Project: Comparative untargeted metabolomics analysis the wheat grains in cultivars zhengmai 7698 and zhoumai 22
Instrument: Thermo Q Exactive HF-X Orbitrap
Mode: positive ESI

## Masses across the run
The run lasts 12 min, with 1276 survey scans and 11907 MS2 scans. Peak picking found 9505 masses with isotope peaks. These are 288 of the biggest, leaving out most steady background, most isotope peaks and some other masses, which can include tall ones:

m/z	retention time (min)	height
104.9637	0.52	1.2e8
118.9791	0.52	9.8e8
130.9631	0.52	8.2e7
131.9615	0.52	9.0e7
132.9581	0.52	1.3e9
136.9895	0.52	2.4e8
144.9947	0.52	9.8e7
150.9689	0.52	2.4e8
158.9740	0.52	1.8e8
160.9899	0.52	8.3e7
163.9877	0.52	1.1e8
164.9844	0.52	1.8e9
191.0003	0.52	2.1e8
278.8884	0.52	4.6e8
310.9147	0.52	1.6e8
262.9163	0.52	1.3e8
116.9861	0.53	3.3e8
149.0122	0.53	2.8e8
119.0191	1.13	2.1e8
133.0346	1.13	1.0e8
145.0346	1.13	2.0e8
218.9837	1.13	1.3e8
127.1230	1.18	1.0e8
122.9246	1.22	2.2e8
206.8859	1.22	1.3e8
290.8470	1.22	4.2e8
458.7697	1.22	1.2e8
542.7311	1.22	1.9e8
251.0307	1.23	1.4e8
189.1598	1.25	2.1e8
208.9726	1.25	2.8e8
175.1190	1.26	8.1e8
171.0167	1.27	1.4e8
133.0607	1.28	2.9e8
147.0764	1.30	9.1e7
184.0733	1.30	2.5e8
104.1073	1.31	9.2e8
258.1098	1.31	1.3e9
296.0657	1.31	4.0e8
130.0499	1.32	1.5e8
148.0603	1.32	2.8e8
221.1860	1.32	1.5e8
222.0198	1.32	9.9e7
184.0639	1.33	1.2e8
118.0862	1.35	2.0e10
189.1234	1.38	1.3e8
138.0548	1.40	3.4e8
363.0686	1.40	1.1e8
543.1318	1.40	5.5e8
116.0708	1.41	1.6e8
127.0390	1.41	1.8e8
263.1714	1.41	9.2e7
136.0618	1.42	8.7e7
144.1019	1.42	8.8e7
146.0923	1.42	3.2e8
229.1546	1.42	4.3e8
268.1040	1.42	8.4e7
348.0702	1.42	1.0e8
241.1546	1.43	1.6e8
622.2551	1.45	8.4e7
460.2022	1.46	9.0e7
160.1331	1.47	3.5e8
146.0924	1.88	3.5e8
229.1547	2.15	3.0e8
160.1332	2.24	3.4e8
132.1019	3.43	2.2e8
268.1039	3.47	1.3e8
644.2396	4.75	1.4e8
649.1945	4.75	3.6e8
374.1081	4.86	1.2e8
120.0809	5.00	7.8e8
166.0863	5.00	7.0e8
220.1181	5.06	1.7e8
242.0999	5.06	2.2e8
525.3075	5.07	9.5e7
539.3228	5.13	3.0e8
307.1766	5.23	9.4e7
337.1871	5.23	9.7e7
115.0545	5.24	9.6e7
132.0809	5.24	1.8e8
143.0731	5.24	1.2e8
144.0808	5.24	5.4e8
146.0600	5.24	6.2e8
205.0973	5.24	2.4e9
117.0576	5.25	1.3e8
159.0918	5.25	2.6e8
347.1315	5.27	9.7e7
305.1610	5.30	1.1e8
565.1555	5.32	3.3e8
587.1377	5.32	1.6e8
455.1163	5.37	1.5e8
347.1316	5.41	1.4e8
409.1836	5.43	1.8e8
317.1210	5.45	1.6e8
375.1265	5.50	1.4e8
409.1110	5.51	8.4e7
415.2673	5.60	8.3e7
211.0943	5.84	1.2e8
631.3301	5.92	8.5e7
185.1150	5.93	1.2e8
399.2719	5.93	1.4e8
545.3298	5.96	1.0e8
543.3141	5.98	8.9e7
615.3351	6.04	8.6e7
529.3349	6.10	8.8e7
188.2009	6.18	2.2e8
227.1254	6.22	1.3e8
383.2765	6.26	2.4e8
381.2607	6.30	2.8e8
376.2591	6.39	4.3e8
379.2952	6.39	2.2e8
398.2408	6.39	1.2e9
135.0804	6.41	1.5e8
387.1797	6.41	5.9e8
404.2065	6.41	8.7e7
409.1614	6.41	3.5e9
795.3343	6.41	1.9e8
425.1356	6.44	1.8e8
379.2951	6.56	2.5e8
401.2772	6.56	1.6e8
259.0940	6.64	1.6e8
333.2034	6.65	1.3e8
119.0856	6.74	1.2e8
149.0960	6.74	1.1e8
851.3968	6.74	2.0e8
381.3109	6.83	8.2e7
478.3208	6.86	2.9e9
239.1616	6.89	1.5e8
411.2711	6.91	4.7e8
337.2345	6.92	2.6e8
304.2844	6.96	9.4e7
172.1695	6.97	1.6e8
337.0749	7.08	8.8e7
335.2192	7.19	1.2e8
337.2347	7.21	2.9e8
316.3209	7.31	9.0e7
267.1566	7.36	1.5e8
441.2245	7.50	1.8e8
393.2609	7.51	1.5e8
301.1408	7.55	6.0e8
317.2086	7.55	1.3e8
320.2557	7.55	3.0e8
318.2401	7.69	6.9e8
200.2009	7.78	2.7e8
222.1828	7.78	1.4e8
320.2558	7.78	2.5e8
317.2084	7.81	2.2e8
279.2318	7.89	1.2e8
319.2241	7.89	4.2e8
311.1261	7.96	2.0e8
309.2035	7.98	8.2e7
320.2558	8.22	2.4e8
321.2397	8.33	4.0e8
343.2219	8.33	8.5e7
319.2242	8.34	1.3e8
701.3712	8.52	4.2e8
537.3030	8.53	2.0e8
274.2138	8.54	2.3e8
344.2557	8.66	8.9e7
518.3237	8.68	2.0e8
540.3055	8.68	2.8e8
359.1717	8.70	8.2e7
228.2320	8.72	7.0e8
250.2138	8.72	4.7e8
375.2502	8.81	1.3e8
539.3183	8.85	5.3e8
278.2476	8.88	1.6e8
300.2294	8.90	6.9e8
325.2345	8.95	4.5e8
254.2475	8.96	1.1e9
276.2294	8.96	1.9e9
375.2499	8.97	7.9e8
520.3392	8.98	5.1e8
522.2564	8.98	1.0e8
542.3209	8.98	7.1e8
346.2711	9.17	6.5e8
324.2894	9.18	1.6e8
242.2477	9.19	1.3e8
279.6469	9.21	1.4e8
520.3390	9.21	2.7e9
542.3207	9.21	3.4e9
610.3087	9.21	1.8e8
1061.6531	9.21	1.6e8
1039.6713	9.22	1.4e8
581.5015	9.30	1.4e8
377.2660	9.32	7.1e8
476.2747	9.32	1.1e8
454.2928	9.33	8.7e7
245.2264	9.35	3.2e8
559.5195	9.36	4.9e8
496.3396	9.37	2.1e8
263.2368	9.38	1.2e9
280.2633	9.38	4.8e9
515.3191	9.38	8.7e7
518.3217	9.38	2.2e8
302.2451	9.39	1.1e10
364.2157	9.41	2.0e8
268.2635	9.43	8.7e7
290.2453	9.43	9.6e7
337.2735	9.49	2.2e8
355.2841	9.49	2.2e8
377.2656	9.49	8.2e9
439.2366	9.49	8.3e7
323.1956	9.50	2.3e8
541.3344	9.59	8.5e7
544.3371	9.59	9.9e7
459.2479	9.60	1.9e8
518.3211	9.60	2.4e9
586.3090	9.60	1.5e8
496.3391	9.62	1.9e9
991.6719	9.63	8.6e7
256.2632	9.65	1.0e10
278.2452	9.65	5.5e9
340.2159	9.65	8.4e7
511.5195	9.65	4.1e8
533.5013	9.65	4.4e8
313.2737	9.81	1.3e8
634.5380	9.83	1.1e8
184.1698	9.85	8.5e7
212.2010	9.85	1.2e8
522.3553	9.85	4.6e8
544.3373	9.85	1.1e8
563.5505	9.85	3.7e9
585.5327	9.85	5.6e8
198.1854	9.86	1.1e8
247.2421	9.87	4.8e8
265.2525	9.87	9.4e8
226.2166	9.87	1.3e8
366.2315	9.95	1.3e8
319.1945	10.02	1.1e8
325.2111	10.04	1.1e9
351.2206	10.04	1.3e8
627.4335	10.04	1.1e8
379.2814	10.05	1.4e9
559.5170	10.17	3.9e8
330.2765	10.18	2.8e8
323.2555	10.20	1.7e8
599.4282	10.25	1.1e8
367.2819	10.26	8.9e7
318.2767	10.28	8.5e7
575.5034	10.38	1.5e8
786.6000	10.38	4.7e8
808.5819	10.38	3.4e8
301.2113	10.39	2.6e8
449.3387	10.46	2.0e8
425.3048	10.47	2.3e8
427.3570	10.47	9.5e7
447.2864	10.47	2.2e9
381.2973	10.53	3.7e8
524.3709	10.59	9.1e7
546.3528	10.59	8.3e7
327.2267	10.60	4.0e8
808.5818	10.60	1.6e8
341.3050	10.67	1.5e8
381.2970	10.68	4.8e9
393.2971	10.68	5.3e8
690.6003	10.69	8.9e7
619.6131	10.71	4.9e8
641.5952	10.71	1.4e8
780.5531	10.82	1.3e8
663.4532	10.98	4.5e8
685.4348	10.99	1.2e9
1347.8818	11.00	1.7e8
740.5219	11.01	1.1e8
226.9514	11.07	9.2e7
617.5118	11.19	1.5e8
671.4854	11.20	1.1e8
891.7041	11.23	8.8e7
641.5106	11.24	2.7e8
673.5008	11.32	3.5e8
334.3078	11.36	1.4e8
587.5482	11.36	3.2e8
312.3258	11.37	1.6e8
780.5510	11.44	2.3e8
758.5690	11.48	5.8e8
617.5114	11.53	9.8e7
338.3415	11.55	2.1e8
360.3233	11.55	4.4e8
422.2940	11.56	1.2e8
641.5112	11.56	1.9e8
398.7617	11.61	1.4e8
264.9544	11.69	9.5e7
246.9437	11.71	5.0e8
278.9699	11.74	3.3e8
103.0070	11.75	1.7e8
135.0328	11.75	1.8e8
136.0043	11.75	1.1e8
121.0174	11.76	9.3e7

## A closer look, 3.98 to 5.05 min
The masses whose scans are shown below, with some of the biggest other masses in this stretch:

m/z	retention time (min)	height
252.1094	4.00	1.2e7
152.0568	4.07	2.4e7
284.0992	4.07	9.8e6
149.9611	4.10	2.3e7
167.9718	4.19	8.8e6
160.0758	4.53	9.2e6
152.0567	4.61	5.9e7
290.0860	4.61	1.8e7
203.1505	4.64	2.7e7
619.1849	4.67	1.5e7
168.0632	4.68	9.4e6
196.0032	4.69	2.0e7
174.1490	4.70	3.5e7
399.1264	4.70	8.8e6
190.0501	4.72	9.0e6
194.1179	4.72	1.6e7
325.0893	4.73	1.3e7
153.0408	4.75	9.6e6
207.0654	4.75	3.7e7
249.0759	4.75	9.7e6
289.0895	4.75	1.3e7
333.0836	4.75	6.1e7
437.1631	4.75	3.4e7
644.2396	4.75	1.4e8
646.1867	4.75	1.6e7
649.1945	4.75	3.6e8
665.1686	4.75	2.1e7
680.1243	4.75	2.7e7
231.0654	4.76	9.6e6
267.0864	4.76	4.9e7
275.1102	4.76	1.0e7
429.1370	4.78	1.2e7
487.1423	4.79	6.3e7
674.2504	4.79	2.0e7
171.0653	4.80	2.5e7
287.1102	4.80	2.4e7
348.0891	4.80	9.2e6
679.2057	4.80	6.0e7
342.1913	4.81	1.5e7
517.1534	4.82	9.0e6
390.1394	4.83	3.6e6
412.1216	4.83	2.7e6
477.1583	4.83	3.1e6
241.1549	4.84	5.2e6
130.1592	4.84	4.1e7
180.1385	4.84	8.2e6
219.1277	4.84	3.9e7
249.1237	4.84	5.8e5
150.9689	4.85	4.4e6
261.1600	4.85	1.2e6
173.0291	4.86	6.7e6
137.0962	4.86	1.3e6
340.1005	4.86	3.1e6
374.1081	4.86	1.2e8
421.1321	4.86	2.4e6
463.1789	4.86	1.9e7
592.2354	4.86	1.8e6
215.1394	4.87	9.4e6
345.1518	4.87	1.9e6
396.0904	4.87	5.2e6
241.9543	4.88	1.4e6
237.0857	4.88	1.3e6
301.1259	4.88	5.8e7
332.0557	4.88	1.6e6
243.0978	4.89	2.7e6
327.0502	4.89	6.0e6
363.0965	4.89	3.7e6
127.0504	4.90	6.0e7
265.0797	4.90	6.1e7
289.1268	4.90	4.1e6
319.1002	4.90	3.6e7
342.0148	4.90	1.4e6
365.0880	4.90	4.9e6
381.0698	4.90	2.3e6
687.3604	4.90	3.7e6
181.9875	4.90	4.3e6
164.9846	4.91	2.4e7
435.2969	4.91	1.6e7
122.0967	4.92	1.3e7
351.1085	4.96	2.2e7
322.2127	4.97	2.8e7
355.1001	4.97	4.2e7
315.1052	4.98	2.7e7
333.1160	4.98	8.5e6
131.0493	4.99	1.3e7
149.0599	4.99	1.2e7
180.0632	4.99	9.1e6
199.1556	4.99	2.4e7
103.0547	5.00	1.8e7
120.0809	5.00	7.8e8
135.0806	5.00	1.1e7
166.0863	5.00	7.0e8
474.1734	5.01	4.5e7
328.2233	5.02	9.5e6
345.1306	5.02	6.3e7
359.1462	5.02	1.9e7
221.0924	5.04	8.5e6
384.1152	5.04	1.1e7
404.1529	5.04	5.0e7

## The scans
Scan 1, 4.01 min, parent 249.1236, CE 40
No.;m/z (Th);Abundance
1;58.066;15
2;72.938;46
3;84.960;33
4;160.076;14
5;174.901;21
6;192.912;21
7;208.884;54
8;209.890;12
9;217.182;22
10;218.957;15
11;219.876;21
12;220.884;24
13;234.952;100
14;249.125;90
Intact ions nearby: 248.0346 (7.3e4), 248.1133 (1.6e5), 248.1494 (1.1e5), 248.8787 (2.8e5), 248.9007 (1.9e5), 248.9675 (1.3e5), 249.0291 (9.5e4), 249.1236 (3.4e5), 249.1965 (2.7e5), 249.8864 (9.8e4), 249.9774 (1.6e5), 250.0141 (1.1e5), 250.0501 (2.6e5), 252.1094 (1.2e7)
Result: Likely inorganic or metal-containing ion. Estimated probability 0.80. The spectrum may be mixed.

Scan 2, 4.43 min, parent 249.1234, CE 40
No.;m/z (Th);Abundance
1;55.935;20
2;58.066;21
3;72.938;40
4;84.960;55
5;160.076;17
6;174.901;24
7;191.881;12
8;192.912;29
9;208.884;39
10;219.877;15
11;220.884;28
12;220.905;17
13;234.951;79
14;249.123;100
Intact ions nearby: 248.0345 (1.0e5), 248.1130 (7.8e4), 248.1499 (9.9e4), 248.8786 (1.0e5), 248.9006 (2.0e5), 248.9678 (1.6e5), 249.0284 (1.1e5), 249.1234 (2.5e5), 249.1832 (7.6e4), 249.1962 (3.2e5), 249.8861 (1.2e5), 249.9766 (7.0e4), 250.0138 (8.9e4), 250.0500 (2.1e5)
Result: Likely inorganic or metal-containing ion. Estimated probability 0.80. The spectrum may be mixed.

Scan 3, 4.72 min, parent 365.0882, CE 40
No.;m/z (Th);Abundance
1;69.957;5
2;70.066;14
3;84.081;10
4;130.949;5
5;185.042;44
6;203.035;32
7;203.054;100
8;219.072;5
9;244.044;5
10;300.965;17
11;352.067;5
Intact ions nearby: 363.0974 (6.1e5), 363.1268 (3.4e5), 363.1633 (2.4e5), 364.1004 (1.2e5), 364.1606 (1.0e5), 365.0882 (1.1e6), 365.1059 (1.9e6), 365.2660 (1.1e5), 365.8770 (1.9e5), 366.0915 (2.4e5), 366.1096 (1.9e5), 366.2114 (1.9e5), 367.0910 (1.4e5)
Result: Losses from the precursor: C6H10O5 to 203.035. Low-mass fragments fit 84.081 C5H10N+, 70.066 C4H8N+. The spectrum may be mixed.

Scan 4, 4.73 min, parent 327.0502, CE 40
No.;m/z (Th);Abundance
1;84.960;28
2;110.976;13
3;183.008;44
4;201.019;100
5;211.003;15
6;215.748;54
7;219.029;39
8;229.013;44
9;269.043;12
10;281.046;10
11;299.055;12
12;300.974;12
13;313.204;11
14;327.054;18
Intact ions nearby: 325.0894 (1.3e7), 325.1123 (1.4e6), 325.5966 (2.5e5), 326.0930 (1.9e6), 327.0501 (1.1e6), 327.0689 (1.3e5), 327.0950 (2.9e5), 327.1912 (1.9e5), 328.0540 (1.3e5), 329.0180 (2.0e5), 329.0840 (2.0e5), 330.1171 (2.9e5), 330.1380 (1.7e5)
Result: Likely metal adduct ion. Estimated probability 0.68.

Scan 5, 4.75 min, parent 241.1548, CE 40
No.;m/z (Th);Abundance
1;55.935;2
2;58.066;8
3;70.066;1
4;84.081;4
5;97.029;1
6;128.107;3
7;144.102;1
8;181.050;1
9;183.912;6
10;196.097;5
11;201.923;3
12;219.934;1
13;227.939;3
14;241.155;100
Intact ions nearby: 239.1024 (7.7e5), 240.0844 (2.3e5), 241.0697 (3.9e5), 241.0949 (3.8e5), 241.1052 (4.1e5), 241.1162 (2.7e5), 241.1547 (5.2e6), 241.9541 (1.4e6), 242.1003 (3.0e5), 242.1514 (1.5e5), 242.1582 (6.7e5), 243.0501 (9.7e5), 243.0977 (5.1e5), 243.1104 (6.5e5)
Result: Tentative composition C12H21N2O3+. Estimated probability 0.62.
Peak assignments: 58.066 C3H8N+ | 70.066 C4H8N+ | 84.081 C5H10N+ | 97.029 C5H5O2+ | 128.107 C7H14NO+ | 144.102 C7H14NO2+ | 196.097 C10H14NO3+ | 241.155 C12H21N2O3+ precursor
Structure candidates for C12H21N2O3 [M]+, most likely first: 41% N,N-dimethyl-prolyl-proline, C[N+]1(C)CCCC1C(=O)N1CCCC1C(=O)O | 59% none of these

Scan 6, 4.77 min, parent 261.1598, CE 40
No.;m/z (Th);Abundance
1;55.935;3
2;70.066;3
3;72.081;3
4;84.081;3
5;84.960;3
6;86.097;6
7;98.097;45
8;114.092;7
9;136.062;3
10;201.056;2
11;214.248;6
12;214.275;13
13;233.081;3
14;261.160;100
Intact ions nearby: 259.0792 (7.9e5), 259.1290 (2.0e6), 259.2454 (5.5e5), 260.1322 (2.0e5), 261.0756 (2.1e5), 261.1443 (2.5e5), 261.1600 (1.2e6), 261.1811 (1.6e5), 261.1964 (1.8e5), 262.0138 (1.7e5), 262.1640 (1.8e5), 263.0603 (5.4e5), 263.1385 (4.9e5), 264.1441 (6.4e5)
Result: Tentative composition C15H21N2O2+. Estimated probability 0.83.
Peak assignments: 70.066 C4H8N+ | 72.081 C4H10N+ | 84.081 C5H10N+ | 86.097 C5H12N+ | 98.097 C6H12N+ | 114.092 C6H12NO+ | 261.160 C15H21N2O2+ precursor

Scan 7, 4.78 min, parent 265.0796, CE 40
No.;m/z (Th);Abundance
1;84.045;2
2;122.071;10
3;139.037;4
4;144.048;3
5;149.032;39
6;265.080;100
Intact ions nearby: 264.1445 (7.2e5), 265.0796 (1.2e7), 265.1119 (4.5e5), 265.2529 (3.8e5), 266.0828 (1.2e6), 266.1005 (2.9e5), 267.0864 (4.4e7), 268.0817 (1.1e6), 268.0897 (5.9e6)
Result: [M+Na]+ of C10H14N2O5, probably Thymidine, Cc1cn(C2CC(O)C(CO)O2)c(=O)[nH]c1=O. Estimated probability 0.74. Class: Pyrimidine nucleosides.
Peak assignments: 84.045 C4H6NO+ | 139.037 C5H8NaO3+ | 149.032 C5H6N2NaO2+ | 265.080 C10H14N2NaO5+ precursor
Structure candidates for C10H14N2O5 [M+Na]+, most likely first: 74% Thymidine, Cc1cn(C2CC(O)C(CO)O2)c(=O)[nH]c1=O | 26% none of these

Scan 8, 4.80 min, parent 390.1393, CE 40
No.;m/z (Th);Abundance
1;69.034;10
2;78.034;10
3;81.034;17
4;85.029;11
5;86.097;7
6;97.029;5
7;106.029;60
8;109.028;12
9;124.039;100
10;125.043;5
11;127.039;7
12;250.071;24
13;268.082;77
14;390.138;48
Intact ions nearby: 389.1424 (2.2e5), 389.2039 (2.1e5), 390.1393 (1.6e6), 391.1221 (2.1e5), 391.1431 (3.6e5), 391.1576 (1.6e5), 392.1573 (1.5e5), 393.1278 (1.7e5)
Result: C16H24NO10+; most likely C16H23NO10 as [M+H]+. No structure assigned. Estimated probability 0.97.
Peak assignments: 69.034 C4H5O+ | 78.034 C5H4N+ | 81.034 C5H5O+ | 85.029 C4H5O2+ | 86.097 C5H12N+ | 97.029 C5H5O2+ | 106.029 C6H4NO+ | 109.028 C6H5O2+ | 124.039 C6H6NO2+ | 127.039 C6H7O3+ | 268.082 C12H14NO6+ | 390.138 C16H24NO10+ precursor
Structure candidates for C16H23NO10 [M+H]+, most likely first: 22% O=C(OCC1OC(OCC(O)C(O)CO)C(O)C(O)C1O)c1cccnc1 (in silico) | 78% none of these

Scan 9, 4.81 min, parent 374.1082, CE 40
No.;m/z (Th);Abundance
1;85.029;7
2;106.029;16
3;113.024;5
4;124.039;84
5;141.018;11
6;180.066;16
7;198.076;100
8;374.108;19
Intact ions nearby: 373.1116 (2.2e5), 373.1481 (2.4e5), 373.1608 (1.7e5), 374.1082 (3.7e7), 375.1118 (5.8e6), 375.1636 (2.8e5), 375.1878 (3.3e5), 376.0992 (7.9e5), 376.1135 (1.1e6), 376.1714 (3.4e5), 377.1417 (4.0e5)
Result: The ion is C15H20NO10+. Estimated probability 1.00.
Peak assignments: 85.029 C4H5O2+ | 106.029 C6H4NO+ | 113.024 C5H5O3+ | 124.039 C6H6NO2+ | 141.018 C6H5O4+ | 180.066 C9H10NO3+ | 198.076 C9H12NO4+ | 374.108 C15H20NO10+ precursor

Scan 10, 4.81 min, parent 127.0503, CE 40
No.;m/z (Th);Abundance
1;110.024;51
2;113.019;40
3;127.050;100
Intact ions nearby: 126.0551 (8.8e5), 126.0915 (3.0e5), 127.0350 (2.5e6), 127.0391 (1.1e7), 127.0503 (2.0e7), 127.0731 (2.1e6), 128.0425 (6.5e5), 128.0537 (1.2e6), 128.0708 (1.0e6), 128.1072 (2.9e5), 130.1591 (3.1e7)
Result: The ion is C5H7N2O2+. Estimated probability 0.99.
Peak assignments: 110.024 C5H4NO2+ | 127.050 C5H7N2O2+ precursor
Structure candidates for C5H6N2O2 [M+H]+, most likely first: 16% 6-methyl-1H-pyrimidine-2,4-dione, Cc1cc(=O)[nH]c(=O)[nH]1 | 84% none of these

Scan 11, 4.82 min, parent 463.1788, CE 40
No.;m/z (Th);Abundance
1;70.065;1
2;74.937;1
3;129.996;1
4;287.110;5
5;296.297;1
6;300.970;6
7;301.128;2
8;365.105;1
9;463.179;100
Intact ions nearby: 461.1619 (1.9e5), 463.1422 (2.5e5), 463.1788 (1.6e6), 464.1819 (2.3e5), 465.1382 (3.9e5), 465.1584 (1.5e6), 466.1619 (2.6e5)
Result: Losses from the precursor: C6H10O5 to 301.128. Low-mass fragments fit 70.065 C4H8N+. Often a marker: 70.065 (proline immonium); isomers are possible.

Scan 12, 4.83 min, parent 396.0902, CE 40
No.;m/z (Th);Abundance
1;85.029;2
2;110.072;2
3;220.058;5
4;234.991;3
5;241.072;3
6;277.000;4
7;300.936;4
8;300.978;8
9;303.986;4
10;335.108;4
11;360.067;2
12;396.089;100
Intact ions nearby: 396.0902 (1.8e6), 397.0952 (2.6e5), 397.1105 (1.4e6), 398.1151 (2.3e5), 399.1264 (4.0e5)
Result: The ion is C15H19NNaO10+. Another ion of the same compound would help confirm this.

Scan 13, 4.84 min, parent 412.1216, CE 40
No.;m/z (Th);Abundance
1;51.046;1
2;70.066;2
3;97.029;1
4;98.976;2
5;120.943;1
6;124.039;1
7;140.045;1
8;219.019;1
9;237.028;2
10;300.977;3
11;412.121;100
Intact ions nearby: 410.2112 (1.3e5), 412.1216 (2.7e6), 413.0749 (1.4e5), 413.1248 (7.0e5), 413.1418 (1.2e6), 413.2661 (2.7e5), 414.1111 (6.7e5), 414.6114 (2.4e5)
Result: Appears at about the same time as scan 8, and together they fit one molecule, C16H23NO10, as [M+H]+ there and [M+Na]+ here. The ion is then C16H23NNaO10+.

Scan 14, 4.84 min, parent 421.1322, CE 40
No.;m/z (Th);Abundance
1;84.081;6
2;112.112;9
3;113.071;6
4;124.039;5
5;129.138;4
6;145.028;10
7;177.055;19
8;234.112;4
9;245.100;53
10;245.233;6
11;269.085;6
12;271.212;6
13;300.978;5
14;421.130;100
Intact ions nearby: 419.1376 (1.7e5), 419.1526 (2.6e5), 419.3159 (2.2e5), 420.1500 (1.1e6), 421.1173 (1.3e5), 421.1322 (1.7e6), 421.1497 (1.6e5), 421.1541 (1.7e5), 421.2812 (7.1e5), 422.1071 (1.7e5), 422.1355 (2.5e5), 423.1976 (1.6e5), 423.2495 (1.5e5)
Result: Losses from the precursor: C6H8O6 to 245.100. Low-mass fragments fit 129.138 C7H17N2+, 113.071 C5H9N2O+, 112.112 C7H14N+, 84.081 C5H10N+.

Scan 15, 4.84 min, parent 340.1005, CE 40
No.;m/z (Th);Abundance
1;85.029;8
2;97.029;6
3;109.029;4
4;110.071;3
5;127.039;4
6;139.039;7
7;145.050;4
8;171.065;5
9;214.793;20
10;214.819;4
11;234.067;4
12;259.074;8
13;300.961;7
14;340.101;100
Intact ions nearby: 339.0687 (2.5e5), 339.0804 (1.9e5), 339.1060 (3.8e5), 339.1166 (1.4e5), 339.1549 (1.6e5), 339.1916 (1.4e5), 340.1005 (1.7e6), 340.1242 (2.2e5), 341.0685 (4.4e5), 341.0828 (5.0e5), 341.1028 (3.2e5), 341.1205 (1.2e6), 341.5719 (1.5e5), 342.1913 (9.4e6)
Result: Low-mass fragments fit 110.071 C5H8N3+, 109.029 C6H5O2+, 97.029 C5H5O2+, 85.029 C4H5O2+. Often a marker: 110.071 (histidine immonium); isomers are possible.

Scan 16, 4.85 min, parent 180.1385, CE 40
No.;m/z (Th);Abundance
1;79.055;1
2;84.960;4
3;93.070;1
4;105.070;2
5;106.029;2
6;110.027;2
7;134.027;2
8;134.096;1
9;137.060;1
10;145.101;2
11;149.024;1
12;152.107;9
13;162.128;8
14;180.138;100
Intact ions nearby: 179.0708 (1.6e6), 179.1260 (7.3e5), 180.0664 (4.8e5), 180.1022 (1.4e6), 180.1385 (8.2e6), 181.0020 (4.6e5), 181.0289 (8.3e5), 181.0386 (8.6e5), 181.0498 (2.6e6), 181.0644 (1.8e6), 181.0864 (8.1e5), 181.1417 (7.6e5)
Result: The ion is C11H18NO+. Estimated probability 0.94.
Peak assignments: 79.055 C6H7+ | 93.070 C7H9+ | 105.070 C8H9+ | 134.096 C9H12N+ | 145.101 C11H13+ | 152.107 C9H14NO+ | 162.128 C11H16N+ | 180.138 C11H18NO+ precursor

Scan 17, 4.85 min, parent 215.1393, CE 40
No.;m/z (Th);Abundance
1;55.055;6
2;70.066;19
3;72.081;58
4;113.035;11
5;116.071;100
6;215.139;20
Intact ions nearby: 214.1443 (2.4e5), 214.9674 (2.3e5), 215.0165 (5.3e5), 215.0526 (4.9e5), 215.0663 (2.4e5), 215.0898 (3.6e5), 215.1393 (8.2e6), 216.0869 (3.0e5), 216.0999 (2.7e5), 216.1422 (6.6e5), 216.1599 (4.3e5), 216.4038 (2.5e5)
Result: Valylproline, C10H18N2O3, [M+H]+, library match (level 2). SMILES CC(C)C(N)C(=O)N1CCCC1C(=O)O.
Peak assignments: 55.055 C4H7+ | 70.066 C4H8N+ pyrrolinium (proline/pyrrolidine immonium) | 72.081 C4H10N+ valine immonium | 116.071 C5H10NO2+ | 215.139 C10H19N2O3+ precursor

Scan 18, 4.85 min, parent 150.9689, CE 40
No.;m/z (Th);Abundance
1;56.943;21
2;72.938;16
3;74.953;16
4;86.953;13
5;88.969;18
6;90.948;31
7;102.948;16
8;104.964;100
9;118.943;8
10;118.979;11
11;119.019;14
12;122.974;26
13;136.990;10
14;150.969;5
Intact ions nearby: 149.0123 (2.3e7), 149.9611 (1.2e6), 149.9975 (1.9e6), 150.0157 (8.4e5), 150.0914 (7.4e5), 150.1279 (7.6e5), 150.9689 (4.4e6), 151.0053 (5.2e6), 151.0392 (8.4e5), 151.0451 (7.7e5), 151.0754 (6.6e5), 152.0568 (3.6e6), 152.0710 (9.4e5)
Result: Likely inorganic or metal-containing ion. Estimated probability 0.80. The spectrum may be mixed.

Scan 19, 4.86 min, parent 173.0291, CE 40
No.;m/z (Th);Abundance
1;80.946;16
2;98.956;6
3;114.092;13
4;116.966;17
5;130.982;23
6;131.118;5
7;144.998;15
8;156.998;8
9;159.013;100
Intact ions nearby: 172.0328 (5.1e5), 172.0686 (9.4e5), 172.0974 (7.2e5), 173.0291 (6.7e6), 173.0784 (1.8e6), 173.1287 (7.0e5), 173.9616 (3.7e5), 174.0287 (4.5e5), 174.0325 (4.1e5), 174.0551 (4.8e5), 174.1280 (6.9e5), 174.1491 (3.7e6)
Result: Likely magnesium adduct ion: MgC4H6N4ONa+. Estimated probability 0.83.

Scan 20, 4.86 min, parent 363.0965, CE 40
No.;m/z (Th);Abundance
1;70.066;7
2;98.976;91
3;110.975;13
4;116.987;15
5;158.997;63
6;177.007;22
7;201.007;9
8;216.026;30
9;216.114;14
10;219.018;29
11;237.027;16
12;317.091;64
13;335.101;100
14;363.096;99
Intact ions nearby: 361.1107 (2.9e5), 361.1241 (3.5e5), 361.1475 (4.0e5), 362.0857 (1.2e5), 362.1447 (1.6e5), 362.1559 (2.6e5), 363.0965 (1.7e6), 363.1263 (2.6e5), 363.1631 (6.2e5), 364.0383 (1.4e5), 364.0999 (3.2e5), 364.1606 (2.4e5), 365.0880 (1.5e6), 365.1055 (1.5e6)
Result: Losses from the precursor: CH2O2 to 317.091. Low-mass fragments fit 70.066 C4H8N+.

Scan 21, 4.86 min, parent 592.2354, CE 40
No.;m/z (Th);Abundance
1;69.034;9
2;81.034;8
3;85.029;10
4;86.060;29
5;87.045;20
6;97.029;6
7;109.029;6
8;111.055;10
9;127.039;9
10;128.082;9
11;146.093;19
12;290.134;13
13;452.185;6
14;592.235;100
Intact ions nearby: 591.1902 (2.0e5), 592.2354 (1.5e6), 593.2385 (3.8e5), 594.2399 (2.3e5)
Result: C24H38N3O14+; most likely C24H37N3O14 as [M+H]+. No structure assigned. Estimated probability 0.91.
Peak assignments: 69.034 C4H5O+ | 81.034 C5H5O+ | 85.029 C4H5O2+ | 86.060 C4H8NO+ | 87.045 C4H7O2+ | 97.029 C5H5O2+ | 109.029 C6H5O2+ | 111.055 C5H7N2O+ | 127.039 C6H7O3+ | 128.082 C5H10N3O+ | 146.093 C5H12N3O2+ | 592.235 C24H38N3O14+ precursor

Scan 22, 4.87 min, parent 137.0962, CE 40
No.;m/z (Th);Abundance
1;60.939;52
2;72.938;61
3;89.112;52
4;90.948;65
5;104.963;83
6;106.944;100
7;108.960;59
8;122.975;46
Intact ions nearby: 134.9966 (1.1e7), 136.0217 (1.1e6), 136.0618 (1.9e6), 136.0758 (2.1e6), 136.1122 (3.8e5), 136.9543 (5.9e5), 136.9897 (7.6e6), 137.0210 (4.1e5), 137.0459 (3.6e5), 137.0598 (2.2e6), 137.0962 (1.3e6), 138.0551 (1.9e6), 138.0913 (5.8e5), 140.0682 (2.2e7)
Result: Tentative composition C9H13O+. A better scan would help confirm this. Much of the strong signal is not assigned to this ion. The spectrum may be mixed.

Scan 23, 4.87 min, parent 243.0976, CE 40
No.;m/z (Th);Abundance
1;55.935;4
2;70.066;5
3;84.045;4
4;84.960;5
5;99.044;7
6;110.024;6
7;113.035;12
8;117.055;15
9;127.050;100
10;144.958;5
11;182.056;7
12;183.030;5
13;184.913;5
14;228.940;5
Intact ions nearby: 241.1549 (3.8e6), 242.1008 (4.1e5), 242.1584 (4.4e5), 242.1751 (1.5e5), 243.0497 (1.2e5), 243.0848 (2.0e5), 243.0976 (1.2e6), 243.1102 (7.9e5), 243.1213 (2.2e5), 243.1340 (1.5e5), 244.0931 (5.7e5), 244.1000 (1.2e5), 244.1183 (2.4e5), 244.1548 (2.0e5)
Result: Appears at about the same time as scan 7, and the two masses fit one molecule, C10H14N2O5, as [M+Na]+ there and [M+H]+ here. So this ion is probably C10H15N2O5+.
Peak assignments: 70.066 C4H8N+ | 84.045 C4H6NO+ | 99.044 C5H7O2+ | 110.024 C5H4NO2+ | 113.035 C4H5N2O2+ | 117.055 C5H9O3+ | 127.050 C5H7N2O2+ | 183.030 C8H7O5+
Structure candidates for C10H14N2O5 [M+H]+, most likely first: 9% Thymidine, Cc1cn(C2CC(O)C(CO)O2)c(=O)[nH]c1=O | 3% CC(=O)C1=NC(=O)N(C2CC(O)C(CO)O2)C1 | 88% none of these

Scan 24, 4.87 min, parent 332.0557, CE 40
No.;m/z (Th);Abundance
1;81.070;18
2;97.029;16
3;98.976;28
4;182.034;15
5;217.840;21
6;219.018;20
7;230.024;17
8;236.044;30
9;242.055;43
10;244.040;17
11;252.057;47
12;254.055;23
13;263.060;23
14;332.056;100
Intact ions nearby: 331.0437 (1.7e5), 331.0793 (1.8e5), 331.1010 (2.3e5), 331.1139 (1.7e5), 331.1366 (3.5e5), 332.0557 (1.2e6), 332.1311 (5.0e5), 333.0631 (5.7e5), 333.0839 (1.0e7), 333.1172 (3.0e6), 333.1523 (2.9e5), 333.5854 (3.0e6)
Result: Tentative composition C11H19KNO6S+. Another ion of the same compound would help confirm this. Estimated probability 0.66.
Peak assignments: 81.070 C6H9+ | 97.029 C5H5O2+ | 98.976 H3O4S+ | 230.024 C7H13KNO3S+ | 236.044 C10H13KO4+• | 244.040 C8H15KNO3S+ | 263.060 C10H15O6S+ | 332.056 C11H19KNO6S+ precursor

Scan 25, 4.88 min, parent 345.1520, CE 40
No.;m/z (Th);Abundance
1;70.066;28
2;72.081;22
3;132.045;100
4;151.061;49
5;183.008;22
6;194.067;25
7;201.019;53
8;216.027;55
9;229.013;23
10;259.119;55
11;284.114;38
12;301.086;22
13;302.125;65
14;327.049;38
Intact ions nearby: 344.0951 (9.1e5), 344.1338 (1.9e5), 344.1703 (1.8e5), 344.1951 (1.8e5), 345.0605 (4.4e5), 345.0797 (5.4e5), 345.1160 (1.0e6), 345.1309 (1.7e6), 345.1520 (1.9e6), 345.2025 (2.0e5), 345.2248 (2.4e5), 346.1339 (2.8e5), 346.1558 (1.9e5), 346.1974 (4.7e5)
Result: Low-mass fragments fit 72.081 C4H10N+, 70.066 C4H8N+. Often a marker: 70.066 (proline immonium); isomers are possible. The spectrum may be mixed.

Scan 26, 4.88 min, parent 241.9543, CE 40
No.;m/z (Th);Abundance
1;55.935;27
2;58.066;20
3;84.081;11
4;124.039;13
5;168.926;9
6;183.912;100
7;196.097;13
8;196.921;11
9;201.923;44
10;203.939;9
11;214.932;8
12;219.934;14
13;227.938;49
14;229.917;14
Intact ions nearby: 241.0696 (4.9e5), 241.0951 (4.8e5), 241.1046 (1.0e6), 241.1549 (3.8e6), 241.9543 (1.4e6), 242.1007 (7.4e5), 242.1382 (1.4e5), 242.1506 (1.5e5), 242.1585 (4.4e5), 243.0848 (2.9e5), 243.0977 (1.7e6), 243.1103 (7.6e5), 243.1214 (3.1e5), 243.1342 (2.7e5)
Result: Likely inorganic or metal-containing ion. Estimated probability 0.80. The spectrum may be mixed.

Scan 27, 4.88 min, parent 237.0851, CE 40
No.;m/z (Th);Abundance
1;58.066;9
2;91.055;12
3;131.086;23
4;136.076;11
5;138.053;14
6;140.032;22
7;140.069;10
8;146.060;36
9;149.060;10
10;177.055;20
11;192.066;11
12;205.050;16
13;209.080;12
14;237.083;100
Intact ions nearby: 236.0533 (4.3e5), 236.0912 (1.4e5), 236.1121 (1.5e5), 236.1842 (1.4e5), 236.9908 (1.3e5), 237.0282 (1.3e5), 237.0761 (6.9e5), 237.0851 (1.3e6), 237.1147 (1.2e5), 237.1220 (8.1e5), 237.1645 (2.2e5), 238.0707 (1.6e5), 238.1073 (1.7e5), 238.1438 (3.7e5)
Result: Low-mass fragments fit 58.066 C3H8N+. The spectrum may be mixed.

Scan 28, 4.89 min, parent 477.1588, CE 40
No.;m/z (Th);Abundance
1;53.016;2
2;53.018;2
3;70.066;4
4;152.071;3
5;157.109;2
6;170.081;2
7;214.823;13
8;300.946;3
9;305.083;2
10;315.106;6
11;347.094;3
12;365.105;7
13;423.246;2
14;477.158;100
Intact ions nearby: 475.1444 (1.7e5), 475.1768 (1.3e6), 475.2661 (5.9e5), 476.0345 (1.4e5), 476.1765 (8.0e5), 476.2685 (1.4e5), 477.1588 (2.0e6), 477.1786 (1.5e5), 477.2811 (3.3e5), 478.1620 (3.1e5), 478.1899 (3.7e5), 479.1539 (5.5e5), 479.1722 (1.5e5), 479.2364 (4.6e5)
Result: Losses from the precursor: C6H10O5 to 315.106. Low-mass fragments fit 157.109 C6H13N4O+, 70.066 C4H8N+. Often a marker: 70.066 (proline immonium); isomers are possible.

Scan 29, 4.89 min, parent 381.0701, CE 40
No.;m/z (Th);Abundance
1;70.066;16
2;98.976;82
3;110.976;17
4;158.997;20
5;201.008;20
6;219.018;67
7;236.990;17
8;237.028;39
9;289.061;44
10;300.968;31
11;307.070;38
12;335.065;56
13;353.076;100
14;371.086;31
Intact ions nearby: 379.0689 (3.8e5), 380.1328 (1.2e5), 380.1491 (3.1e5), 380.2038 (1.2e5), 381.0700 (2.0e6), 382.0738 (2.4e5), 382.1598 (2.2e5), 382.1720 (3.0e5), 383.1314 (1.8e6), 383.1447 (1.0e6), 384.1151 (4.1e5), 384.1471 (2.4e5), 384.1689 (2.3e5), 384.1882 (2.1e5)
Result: Losses from the precursor: CO to 353.076, CH2O2 to 335.065, C2H2O3 to 307.070, C6H10O5 to 219.018. Low-mass fragments fit 70.066 C4H8N+. Often a marker: 70.066 (proline immonium); isomers are possible.

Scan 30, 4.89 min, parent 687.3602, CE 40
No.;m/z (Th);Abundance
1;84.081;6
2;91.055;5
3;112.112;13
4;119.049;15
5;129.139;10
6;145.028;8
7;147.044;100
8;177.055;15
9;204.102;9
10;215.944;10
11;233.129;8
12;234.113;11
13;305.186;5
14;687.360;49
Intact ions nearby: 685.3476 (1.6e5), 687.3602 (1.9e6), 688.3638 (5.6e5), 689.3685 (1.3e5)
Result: Low-mass fragments fit 129.139 C7H17N2+, 112.112 C7H14N+, 91.055 C7H7+, 84.081 C5H10N+.

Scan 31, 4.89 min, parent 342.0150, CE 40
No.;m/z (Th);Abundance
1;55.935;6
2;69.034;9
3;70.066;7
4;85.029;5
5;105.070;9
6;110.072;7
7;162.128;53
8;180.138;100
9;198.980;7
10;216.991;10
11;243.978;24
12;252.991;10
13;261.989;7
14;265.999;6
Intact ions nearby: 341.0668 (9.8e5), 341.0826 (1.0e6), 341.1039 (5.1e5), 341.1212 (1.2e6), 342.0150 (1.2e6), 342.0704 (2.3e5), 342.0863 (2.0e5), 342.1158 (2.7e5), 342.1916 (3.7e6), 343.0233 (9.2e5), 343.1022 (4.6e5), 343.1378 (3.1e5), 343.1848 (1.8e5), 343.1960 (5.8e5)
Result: Low-mass fragments fit 110.072 C5H8N3+, 105.070 C8H9+, 85.029 C4H5O2+, 70.066 C4H8N+, 69.034 C4H5O+. The spectrum may be mixed.

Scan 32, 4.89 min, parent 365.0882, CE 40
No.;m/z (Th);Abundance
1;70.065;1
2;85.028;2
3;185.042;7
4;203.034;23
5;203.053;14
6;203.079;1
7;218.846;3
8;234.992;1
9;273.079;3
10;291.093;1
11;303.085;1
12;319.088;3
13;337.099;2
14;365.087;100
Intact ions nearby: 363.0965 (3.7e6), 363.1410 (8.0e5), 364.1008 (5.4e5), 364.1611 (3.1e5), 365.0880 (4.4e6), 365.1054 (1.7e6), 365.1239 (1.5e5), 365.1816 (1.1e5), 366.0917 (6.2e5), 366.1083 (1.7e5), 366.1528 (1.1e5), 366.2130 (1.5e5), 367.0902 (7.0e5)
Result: Low-mass fragments fit 85.028 C4H5O2+, 70.065 C4H8N+.

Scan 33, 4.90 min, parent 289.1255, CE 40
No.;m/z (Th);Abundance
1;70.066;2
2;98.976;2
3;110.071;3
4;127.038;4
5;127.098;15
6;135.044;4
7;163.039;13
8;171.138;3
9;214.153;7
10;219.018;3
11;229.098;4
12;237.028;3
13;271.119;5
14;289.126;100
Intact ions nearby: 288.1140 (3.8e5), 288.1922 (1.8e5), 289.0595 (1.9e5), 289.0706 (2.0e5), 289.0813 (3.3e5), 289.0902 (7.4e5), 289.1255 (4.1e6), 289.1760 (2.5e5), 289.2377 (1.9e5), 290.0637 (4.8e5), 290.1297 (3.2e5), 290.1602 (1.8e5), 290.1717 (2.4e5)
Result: Low-mass fragments fit 127.098 C5H11N4+, 110.071 C5H8N3+, 70.066 C4H8N+. Often a marker: 110.071 (histidine immonium), 70.066 (proline immonium); isomers are possible.

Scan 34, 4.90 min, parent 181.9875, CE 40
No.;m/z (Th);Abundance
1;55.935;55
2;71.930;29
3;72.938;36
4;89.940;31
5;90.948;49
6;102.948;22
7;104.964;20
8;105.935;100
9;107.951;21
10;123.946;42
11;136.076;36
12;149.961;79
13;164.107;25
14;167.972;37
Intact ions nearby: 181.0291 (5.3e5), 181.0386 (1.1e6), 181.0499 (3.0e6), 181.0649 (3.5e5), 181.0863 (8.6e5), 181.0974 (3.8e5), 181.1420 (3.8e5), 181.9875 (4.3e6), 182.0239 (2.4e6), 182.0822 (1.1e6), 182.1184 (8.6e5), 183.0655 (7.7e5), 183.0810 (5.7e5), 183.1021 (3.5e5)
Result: Likely inorganic or metal-containing ion. Estimated probability 0.80. The spectrum may be mixed.

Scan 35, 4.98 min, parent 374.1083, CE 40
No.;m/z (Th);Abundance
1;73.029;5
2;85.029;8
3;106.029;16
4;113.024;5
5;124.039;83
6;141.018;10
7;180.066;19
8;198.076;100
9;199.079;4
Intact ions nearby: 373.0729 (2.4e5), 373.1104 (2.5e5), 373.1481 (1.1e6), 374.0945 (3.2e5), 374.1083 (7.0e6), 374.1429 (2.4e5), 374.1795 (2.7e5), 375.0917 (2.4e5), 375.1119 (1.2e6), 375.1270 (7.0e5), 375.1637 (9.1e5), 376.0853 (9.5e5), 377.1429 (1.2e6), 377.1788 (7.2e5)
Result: The ion is C15H20NO10+. Estimated probability 1.00.
Peak assignments: 73.029 C3H5O2+ | 85.029 C4H5O2+ | 106.029 C6H4NO+ | 113.024 C5H5O3+ | 124.039 C6H6NO2+ | 141.018 C6H5O4+ | 180.066 C9H10NO3+ | 198.076 C9H12NO4+

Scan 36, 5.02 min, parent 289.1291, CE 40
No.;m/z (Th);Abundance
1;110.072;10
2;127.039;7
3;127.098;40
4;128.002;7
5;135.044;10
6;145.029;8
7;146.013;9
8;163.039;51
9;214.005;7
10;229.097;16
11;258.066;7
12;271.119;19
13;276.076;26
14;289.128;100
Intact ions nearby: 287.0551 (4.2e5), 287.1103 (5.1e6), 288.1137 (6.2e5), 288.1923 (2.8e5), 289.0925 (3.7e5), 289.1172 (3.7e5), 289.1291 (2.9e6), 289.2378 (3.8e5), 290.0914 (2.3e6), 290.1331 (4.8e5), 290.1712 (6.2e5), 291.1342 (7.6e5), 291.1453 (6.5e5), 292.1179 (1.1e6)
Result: Losses from the precursor: H2O to 271.119. Low-mass fragments fit 127.098 C5H11N4+, 110.072 C5H8N3+. Often a marker: 110.072 (histidine immonium); isomers are possible.

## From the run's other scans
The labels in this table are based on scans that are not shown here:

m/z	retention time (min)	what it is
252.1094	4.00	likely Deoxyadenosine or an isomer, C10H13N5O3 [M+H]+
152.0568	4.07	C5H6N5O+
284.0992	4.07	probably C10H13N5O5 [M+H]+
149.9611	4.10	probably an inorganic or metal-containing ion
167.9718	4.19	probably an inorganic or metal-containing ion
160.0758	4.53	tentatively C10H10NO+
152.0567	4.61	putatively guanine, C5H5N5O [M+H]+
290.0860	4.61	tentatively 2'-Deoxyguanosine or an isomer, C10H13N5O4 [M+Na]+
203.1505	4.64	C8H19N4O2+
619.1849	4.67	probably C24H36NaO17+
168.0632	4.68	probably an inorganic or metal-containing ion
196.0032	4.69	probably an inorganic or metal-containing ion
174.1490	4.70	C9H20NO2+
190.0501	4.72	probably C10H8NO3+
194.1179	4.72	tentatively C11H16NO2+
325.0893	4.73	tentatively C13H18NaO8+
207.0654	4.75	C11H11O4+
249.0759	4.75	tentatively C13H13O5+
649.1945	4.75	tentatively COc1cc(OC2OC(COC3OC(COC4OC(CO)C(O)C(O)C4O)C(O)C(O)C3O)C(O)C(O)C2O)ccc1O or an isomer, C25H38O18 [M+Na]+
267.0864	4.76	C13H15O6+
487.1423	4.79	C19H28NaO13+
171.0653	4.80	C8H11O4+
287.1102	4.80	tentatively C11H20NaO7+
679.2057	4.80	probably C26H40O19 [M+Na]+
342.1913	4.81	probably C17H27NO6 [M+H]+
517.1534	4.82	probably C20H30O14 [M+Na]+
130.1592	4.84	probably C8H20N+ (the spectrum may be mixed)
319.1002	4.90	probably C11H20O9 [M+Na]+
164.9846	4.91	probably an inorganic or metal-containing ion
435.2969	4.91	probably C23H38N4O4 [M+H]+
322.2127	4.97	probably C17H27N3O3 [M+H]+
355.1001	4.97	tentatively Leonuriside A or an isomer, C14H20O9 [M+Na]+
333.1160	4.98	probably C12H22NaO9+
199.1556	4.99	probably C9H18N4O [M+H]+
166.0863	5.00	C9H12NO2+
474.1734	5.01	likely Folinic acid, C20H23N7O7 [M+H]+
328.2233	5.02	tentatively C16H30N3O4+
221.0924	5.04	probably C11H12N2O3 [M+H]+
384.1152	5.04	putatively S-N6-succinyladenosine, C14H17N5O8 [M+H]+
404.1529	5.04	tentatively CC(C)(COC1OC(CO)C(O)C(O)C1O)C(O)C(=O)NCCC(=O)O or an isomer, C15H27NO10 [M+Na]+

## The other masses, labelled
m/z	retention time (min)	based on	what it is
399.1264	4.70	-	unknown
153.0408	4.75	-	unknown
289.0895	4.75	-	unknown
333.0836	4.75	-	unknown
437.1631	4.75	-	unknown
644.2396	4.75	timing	probably [M+NH4]+ of the molecule that gives 649.1945 (C25H38O18)
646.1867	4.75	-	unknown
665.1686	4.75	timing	probably [M+K]+ of the molecule that gives 649.1945 (C25H38O18)
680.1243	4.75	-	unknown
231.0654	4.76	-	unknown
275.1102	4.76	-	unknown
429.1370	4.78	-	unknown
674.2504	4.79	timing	probably [M+NH4]+ of the molecule that gives 679.2057 (C26H40O19)
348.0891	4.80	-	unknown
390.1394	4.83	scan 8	probably C16H23NO10 [M+H]+
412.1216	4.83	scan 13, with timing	probably [M+Na]+ of the molecule that gives 390.1394 (C16H23NO10)
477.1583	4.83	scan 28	unknown
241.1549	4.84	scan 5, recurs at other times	tentatively C12H21N2O3+ (perhaps background, or a peak's tail)
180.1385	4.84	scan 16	C11H18NO+
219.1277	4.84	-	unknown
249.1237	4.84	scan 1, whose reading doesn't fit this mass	unknown
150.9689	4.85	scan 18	probably an inorganic or metal-containing ion
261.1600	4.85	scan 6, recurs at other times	tentatively C15H21N2O2+ (perhaps background, or a peak's tail)
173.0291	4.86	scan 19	probably a magnesium adduct ion
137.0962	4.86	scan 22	tentatively C9H13O+ (the spectrum may be mixed)
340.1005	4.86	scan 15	unknown
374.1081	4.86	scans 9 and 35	C15H20NO10+
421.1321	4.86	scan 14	unknown
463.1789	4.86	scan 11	unknown
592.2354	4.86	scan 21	probably C24H37N3O14 [M+H]+
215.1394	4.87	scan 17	putatively Valylproline, C10H18N2O3 [M+H]+
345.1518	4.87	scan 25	unknown
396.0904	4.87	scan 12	probably C15H19NNaO10+
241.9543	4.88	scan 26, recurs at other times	probably an inorganic or metal-containing ion (perhaps background, or a peak's tail)
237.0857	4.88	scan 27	unknown
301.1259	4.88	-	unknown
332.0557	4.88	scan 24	tentatively C11H19KNO6S+
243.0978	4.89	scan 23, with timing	probably [M+H]+ of the molecule that gives 265.0797 (likely Thymidine)
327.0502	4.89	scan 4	probably a metal adduct ion
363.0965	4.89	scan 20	unknown
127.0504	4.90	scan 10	C5H7N2O2+
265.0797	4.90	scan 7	likely Thymidine, C10H14N2O5 [M+Na]+
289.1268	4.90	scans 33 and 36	unknown
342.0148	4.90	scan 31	unknown
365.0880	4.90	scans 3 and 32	unknown
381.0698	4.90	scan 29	unknown
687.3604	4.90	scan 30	unknown
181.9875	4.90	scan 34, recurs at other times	probably an inorganic or metal-containing ion (perhaps background, or a peak's tail)
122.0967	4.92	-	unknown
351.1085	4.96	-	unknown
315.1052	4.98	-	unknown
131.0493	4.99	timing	probably [M+H-H2O]+ of the molecule that gives 166.0863 (C9H8O2)
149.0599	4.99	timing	probably [M+H]+ of the molecule that gives 166.0863 (C9H8O2)
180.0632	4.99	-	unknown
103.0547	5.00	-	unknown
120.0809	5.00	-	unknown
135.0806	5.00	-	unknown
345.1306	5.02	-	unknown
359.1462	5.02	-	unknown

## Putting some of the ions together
- At 4.75 min, 3 masses probably come from one molecule, tentatively COc1cc(OC2OC(COC3OC(COC4OC(CO)C(O)C(O)C4O)C(O)C(O)C3O)C(O)C(O)C2O)ccc1O or an isomer (C25H38O18): 649.1945 [M+Na]+, 644.2396 [M+NH4]+ and 665.1686 [M+K]+.
- At 4.80 min, 2 masses probably come from one molecule, C26H40O19: 679.2057 [M+Na]+ and 674.2504 [M+NH4]+.
- At 4.83 min, 2 masses probably come from one molecule, C16H23NO10: 390.1394 [M+H]+ and 412.1216 [M+Na]+.
- At 4.90 min, 2 masses probably come from one molecule, likely Thymidine (C10H14N2O5): 265.0797 [M+Na]+ and 243.0978 [M+H]+.
- At 5.00 min, 3 masses probably come from one molecule, C9H8O2: 166.0863 [M+NH4]+, 149.0599 [M+H]+ and 131.0493 [M+H-H2O]+.